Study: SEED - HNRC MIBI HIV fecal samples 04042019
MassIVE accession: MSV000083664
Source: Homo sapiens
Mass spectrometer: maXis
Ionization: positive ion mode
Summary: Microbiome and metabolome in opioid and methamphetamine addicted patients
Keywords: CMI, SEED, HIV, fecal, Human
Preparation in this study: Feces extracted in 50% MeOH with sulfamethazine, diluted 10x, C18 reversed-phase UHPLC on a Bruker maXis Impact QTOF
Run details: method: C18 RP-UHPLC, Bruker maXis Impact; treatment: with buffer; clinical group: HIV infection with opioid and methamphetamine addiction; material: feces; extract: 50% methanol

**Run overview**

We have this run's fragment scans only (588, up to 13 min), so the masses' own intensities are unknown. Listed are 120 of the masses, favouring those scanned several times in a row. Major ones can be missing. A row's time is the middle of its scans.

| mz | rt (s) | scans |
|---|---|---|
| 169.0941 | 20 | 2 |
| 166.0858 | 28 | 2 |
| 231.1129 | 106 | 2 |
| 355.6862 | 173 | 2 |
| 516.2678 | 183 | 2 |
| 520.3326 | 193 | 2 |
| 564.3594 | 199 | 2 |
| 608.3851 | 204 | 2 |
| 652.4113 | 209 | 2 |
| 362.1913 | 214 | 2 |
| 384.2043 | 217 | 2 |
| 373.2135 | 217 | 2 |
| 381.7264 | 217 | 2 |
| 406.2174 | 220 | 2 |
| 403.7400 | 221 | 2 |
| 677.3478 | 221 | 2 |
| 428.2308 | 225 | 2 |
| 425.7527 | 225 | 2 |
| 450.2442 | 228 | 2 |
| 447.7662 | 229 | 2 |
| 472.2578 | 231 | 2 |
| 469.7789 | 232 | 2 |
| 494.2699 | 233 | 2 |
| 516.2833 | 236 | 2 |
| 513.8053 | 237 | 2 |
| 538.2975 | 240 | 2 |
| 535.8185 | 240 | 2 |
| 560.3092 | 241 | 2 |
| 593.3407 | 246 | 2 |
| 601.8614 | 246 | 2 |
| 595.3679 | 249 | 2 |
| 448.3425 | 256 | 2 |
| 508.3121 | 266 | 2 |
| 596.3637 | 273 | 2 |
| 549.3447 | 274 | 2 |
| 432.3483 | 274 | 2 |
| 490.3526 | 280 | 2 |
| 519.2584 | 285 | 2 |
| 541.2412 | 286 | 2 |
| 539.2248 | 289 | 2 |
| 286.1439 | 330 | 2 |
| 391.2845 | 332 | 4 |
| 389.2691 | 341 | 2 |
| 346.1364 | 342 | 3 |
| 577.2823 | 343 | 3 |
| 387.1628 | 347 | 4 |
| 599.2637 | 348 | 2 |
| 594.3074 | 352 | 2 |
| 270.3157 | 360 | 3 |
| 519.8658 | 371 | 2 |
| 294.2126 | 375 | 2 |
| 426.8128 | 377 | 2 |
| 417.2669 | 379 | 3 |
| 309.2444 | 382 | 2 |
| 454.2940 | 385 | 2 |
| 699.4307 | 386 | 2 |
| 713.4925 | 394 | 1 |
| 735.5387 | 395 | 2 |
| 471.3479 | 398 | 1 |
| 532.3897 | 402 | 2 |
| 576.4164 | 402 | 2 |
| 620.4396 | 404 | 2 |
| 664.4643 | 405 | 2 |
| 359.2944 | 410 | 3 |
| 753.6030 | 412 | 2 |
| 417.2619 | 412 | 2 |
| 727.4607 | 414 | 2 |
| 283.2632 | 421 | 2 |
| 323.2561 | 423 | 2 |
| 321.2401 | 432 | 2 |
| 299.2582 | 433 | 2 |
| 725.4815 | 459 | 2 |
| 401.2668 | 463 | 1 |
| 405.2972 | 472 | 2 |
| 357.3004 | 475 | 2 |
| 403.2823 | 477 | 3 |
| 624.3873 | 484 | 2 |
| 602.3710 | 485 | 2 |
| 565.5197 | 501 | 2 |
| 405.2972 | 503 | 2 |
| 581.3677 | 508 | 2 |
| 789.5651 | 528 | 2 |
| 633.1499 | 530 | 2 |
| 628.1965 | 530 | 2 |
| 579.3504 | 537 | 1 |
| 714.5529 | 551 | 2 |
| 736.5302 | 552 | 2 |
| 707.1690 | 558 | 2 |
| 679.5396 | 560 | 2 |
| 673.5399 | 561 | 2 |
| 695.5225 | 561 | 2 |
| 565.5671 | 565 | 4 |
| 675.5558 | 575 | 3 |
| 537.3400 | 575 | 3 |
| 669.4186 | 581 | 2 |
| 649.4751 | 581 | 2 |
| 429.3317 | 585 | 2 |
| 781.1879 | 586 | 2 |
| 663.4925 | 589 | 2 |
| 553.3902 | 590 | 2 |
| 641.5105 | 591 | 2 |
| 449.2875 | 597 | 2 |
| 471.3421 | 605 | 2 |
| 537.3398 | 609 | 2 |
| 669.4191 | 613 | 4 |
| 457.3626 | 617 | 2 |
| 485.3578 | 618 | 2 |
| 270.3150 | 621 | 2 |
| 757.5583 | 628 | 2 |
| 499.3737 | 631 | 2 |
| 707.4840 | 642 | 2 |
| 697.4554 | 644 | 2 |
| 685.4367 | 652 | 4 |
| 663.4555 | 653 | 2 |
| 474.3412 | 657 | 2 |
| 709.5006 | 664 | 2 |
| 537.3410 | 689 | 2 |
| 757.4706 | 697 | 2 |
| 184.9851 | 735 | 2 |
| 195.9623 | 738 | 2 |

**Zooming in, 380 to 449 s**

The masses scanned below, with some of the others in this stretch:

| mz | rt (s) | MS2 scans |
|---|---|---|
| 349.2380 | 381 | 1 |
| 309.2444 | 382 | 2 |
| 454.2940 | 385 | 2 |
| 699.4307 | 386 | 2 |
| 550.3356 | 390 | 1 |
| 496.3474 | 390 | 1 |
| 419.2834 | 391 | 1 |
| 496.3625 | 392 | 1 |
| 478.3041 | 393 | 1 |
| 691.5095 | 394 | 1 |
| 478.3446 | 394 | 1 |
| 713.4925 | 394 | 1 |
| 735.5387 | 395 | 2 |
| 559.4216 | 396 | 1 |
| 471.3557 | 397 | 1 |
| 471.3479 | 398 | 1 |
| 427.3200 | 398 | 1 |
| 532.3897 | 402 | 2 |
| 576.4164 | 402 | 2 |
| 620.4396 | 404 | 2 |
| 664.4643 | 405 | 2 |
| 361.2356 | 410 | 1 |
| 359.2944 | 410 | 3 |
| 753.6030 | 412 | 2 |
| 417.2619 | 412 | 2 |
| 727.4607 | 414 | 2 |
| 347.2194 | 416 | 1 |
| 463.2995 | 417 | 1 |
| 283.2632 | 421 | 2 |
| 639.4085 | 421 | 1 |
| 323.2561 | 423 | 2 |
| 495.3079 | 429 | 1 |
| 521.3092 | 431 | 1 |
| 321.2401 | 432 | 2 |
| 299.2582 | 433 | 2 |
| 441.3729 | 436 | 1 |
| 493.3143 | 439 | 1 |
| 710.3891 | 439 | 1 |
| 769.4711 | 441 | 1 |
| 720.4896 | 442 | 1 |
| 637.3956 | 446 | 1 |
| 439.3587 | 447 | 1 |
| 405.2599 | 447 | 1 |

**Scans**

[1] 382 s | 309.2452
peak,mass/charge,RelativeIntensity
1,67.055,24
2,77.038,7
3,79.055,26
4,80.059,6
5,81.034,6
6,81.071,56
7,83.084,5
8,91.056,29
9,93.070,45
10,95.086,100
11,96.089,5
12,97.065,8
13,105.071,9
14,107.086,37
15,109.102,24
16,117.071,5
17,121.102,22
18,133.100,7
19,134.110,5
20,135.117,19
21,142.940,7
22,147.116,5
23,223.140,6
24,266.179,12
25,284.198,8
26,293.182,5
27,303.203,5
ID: Low-mass fragments fit 107.086 C8H11+, 93.070 C7H9+, 77.038 C6H5+.

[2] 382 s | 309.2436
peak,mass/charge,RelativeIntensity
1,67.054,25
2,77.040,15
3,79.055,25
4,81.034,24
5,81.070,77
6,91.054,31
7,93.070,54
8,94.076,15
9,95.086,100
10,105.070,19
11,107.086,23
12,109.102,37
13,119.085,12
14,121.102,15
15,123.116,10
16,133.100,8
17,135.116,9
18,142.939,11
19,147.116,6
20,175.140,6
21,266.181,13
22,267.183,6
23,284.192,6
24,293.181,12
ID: Ion formula C19H33O3+; adduct and structure open. Confidence 1.00.
Structure candidates for C19H34O4 [M+H-H2O]+, most likely first:
  Avocadyne Acetate, C#CCCCCCCCCCCCC(O)CC(O)COC(C)=O, p=0.11
  not listed, p=0.89
Fragment ions:
  67.054: C5H7+
  81.034: C5H5O+
  81.070: C6H9+
  91.054: C7H7+
  93.070: C7H9+
  95.086: C7H11+
  105.070: C8H9+
  107.086: C8H11+
  109.102: C8H13+
  119.085: C9H11+ (C10H22O3 lost)
  123.116: C9H15+ (C10H18O3 lost)
  133.100: C10H13+ (C9H20O3 lost)
  135.116: C10H15+ (C9H18O3 lost)
  147.116: C11H15+ (C8H18O3 lost)

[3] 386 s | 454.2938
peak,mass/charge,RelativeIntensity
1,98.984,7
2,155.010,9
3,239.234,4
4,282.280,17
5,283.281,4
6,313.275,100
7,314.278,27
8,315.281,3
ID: Fragments are those of a lysophosphatidylethanolamine. Mass fits LPE 16:0, C21H44NO7P, as [M+H]+. Branching and the place of the chain on the backbone are not determined.
Fragment ions:
  98.984: H4O4P+
  155.010: C3H8O5P+

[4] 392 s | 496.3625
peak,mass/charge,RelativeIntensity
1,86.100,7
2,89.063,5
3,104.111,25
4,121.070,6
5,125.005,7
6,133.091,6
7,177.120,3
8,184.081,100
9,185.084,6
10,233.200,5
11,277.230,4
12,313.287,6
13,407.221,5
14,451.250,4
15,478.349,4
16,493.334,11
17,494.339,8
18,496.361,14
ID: Tentative formulas, best first: C28H50NO6+, score 0.26.

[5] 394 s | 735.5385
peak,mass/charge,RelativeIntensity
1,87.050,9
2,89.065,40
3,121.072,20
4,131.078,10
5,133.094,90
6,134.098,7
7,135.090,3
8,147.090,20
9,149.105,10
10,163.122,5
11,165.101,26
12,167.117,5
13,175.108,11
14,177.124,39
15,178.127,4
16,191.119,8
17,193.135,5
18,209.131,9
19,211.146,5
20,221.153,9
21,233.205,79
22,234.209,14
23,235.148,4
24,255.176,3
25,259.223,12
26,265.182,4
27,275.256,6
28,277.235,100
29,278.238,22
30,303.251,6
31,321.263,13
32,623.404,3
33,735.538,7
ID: Low-mass fragments fit 165.101 C9H13N2O+, 163.122 C10H15N2+.

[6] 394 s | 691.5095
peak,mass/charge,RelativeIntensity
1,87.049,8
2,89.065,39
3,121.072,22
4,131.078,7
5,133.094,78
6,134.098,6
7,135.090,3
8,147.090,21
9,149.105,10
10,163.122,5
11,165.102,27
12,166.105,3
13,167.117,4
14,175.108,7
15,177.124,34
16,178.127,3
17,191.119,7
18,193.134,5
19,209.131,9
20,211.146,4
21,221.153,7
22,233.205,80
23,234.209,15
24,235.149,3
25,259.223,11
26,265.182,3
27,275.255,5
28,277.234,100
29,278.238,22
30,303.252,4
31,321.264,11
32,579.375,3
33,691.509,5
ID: Low-mass fragments fit 165.102 C9H13N2O+, 163.122 C10H15N2+.

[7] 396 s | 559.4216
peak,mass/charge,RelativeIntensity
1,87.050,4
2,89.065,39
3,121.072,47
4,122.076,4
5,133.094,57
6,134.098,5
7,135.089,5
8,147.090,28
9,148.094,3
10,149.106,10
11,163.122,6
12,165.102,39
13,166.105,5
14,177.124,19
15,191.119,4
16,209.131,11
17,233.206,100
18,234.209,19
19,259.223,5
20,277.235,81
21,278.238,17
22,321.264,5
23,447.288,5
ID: Low-mass fragments fit 165.102 C9H13N2O+, 163.122 C10H15N2+.

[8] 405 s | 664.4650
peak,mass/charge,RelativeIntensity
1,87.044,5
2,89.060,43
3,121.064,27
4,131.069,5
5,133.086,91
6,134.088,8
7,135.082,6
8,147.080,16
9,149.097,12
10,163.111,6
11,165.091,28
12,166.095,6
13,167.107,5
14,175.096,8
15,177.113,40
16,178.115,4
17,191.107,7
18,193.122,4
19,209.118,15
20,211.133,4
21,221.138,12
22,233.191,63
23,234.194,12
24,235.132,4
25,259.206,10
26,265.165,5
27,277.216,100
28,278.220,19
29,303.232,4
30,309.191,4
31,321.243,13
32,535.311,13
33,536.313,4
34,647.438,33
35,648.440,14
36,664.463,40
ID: Likely formula C34H62O11 ([M+NH4]+, ion C34H66NO11+). Confidence 0.95.
Structure candidates for C34H62O11 [M+NH4]+, most likely first:
  Oxtoxynol-10, CC(C)(C)CC(C)(C)c1ccc(OCCOCCOCCOCCOCCOCCOCCOCCOCCOCCO)cc1, p=0.47
  CCCCCCCCc1ccc(OCCOCCOCCOCCOCCOCCOCCOCCOCCOCCO)cc1, p=0.09
  CCCCCC(C)(C)c1ccc(OCCOCCOCCOCCOCCOCCOCCOCCOCCOCCO)cc1, p=0.03
  not listed, p=0.41
Fragment ions:
  87.044: C4H7O2+
  89.060: C4H9O2+
  121.064: C8H9O+
  131.069: C6H11O3+
  133.086: C6H13O3+
  147.080: C10H11O+
  163.111: C11H15O+
  165.091: C10H13O2+
  167.107: C10H15O2+
  175.096: C8H15O4+
  221.138: C10H21O5+
  277.216: C18H29O2+
  321.243: C23H31N+•
  535.311: C26H47O11+ (C8H19N lost)
  664.463: C34H66NO11+ (precursor)

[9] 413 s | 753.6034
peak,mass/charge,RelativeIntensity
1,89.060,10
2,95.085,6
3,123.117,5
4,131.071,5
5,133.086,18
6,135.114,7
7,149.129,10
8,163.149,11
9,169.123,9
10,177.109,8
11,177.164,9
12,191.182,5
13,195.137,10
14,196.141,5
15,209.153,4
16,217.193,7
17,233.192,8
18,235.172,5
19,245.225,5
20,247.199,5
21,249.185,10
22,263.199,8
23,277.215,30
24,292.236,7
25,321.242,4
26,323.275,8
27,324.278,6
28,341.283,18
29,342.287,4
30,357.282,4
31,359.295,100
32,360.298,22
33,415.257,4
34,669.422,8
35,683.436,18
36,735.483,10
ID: Ion formula C48H81O6+; adduct and structure open. Confidence 1.00. Likely class: Steroids and steroid derivatives.
Fragment ions:
  95.085: C7H11+
  123.117: C9H15+
  177.164: C13H21+
  195.137: C12H19O2+
  245.225: C18H29+
  263.199: C17H27O2+
  277.215: C18H29O2+
  321.242: C20H33O3+
  341.283: C24H37O+
  359.295: C24H39O2+

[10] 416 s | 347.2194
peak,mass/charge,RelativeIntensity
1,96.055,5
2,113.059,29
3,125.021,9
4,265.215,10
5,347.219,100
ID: Tentative composition C19H32NaO4+. This ion alone may not settle the call. Confidence 0.80.
Fragment ions:
  113.059: C6H9O2+
  125.021: C4H6NaO3+
  265.215: C17H29O2+ (C2H3NaO2 lost)
  347.219: C19H32NaO4+ (precursor)

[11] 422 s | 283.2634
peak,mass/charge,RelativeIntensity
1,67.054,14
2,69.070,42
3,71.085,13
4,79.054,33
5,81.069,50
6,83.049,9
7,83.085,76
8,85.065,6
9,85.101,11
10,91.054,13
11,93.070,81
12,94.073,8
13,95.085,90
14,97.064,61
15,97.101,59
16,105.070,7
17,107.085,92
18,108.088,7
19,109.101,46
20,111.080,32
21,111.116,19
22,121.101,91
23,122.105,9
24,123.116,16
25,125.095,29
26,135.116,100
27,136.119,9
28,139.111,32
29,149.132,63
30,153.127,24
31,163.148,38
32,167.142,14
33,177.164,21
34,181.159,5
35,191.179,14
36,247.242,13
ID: Ion formula C18H35O2+; adduct and structure open. Confidence 1.00. Likely class: Fatty Acyls.
Fragment ions:
  67.054: C5H7+
  69.070: C5H9+
  71.085: C5H11+
  79.054: C6H7+
  81.069: C6H9+
  83.049: C5H7O+
  83.085: C6H11+
  85.065: C5H9O+ (C13H26O lost)
  85.101: C6H13+ (C12H22O2 lost)
  91.054: C7H7+
  93.070: C7H9+
  95.085: C7H11+ (C11H24O2 lost)
  97.064: C6H9O+ (C12H26O lost)
  97.101: C7H13+ (C11H22O2 lost)
  105.070: C8H9+
  107.085: C8H11+
  109.101: C8H13+ (C10H22O2 lost)
  111.080: C7H11O+ (C11H24O lost)
  111.116: C8H15+ (C10H20O2 lost)
  121.101: C9H13+
  123.116: C9H15+ (C9H20O2 lost)
  125.095: C8H13O+ (C10H22O lost)
  135.116: C10H15+
  139.111: C9H15O+ (C9H20O lost)
  149.132: C11H17+
  153.127: C10H17O+ (C8H18O lost)
  167.142: C11H19O+ (C7H16O lost)
  247.242: C18H31+ (2 H2O lost)

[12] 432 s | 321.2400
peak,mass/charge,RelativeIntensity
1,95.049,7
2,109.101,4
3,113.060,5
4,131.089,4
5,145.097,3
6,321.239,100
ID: Tentative composition C18H34NaO3+. Confidence 0.54.
Structure candidates for C18H34O3 [M+Na]+, most likely first:
  FA 18:1+1O, CCCCCCCCC1OC1CCCCCCCC(=O)O, p=0.27
  not listed, p=0.73
Fragment ions:
  95.049: C6H7O+
  109.101: C8H13+
  113.060: C6H9O2+
  321.239: C18H34NaO3+ (precursor)

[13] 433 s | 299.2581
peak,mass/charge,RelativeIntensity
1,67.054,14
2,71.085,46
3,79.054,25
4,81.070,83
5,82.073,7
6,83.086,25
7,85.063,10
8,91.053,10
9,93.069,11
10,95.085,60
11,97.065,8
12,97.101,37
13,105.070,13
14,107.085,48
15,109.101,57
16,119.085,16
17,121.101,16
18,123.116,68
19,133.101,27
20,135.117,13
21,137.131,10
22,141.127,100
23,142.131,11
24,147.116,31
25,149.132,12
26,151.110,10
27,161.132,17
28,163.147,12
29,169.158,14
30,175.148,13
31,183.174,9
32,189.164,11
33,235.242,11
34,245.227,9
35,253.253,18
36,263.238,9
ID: Tentatively 10-Oxooctadecanoic acid, CCCCCCCCC(=O)CCCCCCCCC(=O)O (C18H34O3, [M+H]+). Confidence 0.65. Likely class: Fatty Acyls.
Structure candidates for C18H34O3 [M+H]+, most likely first:
  10-Oxooctadecanoic acid, CCCCCCCCC(=O)CCCCCCCCC(=O)O, p=0.65
  not listed, p=0.35
Fragment ions:
  67.054: C5H7+
  71.085: C5H11+
  79.054: C6H7+
  81.070: C6H9+
  83.086: C6H11+
  91.053: C7H7+
  93.069: C7H9+
  95.085: C7H11+
  97.065: C6H9O+
  97.101: C7H13+
  105.070: C8H9+
  107.085: C8H11+
  109.101: C8H13+ (C10H22O3 lost)
  119.085: C9H11+
  121.101: C9H13+
  123.116: C9H15+ (C9H20O3 lost)
  133.101: C10H13+
  135.117: C10H15+
  137.131: C10H17+ (C8H18O3 lost)
  141.127: C9H17O+ (C9H18O2 lost)
  147.116: C11H15+
  149.132: C11H17+
  151.110: C10H15O+
  161.132: C12H17+
  163.147: C12H19+
  169.158: C11H21O+ (C7H14O2 lost)
  183.174: C12H23O+ (C6H12O2 lost)

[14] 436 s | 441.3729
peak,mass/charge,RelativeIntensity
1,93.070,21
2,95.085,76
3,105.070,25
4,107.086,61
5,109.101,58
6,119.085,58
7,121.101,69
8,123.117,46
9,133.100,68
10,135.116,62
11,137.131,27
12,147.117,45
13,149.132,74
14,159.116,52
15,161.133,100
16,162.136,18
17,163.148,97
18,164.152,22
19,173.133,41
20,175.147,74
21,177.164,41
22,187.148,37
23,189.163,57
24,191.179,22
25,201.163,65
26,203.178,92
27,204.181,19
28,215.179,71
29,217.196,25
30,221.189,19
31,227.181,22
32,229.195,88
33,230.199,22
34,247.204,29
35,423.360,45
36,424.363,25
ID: Neutral formula C30H48O2 ([M+H]+); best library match Soyaspongenol C, SMILES CC1(C)C=CC2(C)CCC3(C)C(=CCC4C5(C)CCC(O)C(C)(CO)C5CCC43C)C2C1. Regioisomers cannot be ruled out by MS2. Compound class: Lipids and lipid-like molecules / Prenol lipids.
Fragment ions:
  93.070: C7H9+
  95.085: C7H11+
  105.070: C8H9+
  107.086: C8H11+
  109.101: C8H13+
  119.085: C9H11+
  121.101: C9H13+
  123.117: C9H15+
  133.100: C10H13+
  135.116: C10H15+
  147.117: C11H15+
  149.132: C11H17+
  159.116: C12H15+
  161.133: C12H17+
  163.148: C12H19+
  175.147: C13H19+
  177.164: C13H21+
  187.148: C14H19+
  189.163: C14H21+
  191.179: C14H23+
  201.163: C15H21+
  203.178: C15H23+
  215.179: C16H23+
  221.189: C15H25O+
  423.360: C30H47O+ (H2O lost)

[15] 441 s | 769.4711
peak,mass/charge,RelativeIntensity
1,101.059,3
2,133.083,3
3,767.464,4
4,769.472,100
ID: Ion formula C39H70NaO13+; adduct and structure open. This ion alone may not settle the call.

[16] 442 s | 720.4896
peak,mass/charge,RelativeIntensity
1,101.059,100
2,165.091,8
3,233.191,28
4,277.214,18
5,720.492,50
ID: Likely formula C37H66O12 ([M+NH4]+, ion C37H70NO12+). This scan alone may not settle the call. Confidence 0.90.
Structure candidates for C37H66O12 [M+NH4]+, most likely first:
  CCCCCCCCc1ccc(OCCOCCOCCOCCOCCOCCOCCOCCOCCOCCOC(=O)CC)cc1 (in silico), p=0.15
  CCC(=O)OCCOCCOCCOCCOCCOCCOCCOCCOCCOCCOc1ccc(C(C)(C)CC(C)(C)C)cc1 (in silico), p=0.05
  CCCCCCCCc1ccc(OCCOCCOCCOCCOCCOCCOCCOCCOCCOCCC(=O)OCC)cc1, p=0.05
  not listed, p=0.75
Fragment ions:
  101.059: C5H9O2+
  165.091: C10H13O2+
  720.492: C37H70NO12+ (precursor)

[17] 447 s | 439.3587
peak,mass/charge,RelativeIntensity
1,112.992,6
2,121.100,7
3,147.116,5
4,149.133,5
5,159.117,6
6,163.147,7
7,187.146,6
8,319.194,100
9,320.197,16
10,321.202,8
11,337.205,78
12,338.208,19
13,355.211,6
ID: Low-mass fragments fit 163.147 C12H19+, 121.100 C9H13+.

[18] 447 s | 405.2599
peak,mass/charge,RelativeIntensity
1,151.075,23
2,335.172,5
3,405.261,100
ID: Tentative composition C22H38NaO5+. This scan alone may not settle the call. Confidence 0.68.
Structure candidates for C22H38O5 [M+Na]+, most likely first:
  misoprostol, CCCCC(C)(O)CC=CC1C(O)CC(=O)C1CCCCCCC(=O)OC, p=0.17
  4-(12-hydroxyoctadec-9-enoxy)-4-oxobut-2-enoic acid, CCCCCCC(O)CC=CCCCCCCCCOC(=O)C=CC(=O)O, p=0.03
  not listed, p=0.80
Fragment ions:
  151.075: C9H11O2+
  405.261: C22H38NaO5+ (precursor)

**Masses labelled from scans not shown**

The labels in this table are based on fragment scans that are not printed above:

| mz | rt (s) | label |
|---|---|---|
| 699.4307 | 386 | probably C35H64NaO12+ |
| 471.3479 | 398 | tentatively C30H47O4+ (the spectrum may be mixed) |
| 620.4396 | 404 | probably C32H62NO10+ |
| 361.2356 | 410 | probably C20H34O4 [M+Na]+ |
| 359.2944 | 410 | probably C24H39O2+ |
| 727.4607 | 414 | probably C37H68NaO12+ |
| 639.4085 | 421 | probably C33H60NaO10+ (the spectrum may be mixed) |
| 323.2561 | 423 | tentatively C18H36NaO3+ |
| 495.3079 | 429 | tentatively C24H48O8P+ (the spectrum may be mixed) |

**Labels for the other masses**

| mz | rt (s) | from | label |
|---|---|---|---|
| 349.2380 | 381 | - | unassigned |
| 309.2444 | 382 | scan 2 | C19H33O3+ |
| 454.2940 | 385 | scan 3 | LPE 16:0, C21H44NO7P [M+H]+ |
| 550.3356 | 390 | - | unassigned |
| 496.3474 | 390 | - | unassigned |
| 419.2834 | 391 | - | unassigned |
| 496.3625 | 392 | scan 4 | unassigned |
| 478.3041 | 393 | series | likely a PEG-type polymer or detergent, one of a series 44.026 Da apart in neutral mass |
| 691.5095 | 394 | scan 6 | unassigned |
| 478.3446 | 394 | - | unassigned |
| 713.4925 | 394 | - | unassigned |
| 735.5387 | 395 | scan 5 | unassigned |
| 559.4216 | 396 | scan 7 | unassigned |
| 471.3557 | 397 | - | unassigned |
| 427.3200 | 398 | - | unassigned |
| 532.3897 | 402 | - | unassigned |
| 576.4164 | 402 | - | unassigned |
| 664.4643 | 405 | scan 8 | probably C34H62O11 [M+NH4]+ |
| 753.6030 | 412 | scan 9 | C48H81O6+ |
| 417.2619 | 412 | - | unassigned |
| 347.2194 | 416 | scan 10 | tentatively C19H32NaO4+ |
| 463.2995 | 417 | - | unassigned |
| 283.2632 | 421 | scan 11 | C18H35O2+ |
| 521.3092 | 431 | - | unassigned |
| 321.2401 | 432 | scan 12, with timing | probably [M+Na]+ of the molecule that gives 299.2582 (tentatively 10-Oxooctadecanoic acid) |
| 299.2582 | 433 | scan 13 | tentatively 10-Oxooctadecanoic acid, C18H34O3 [M+H]+ |
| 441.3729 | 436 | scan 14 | putatively Soyaspongenol C, C30H48O2 [M+H]+ |
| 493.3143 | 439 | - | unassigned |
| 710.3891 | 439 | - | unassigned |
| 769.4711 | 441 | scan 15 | probably C39H70NaO13+ |
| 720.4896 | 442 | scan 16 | probably C37H66O12 [M+NH4]+ |
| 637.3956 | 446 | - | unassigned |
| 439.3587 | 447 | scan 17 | unassigned |
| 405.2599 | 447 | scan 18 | tentatively C22H38NaO5+ |

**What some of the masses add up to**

- At 433 s, 2 masses probably come from one molecule, tentatively 10-Oxooctadecanoic acid (C18H34O3): 299.2582 [M+H]+ and 321.2401 [M+Na]+.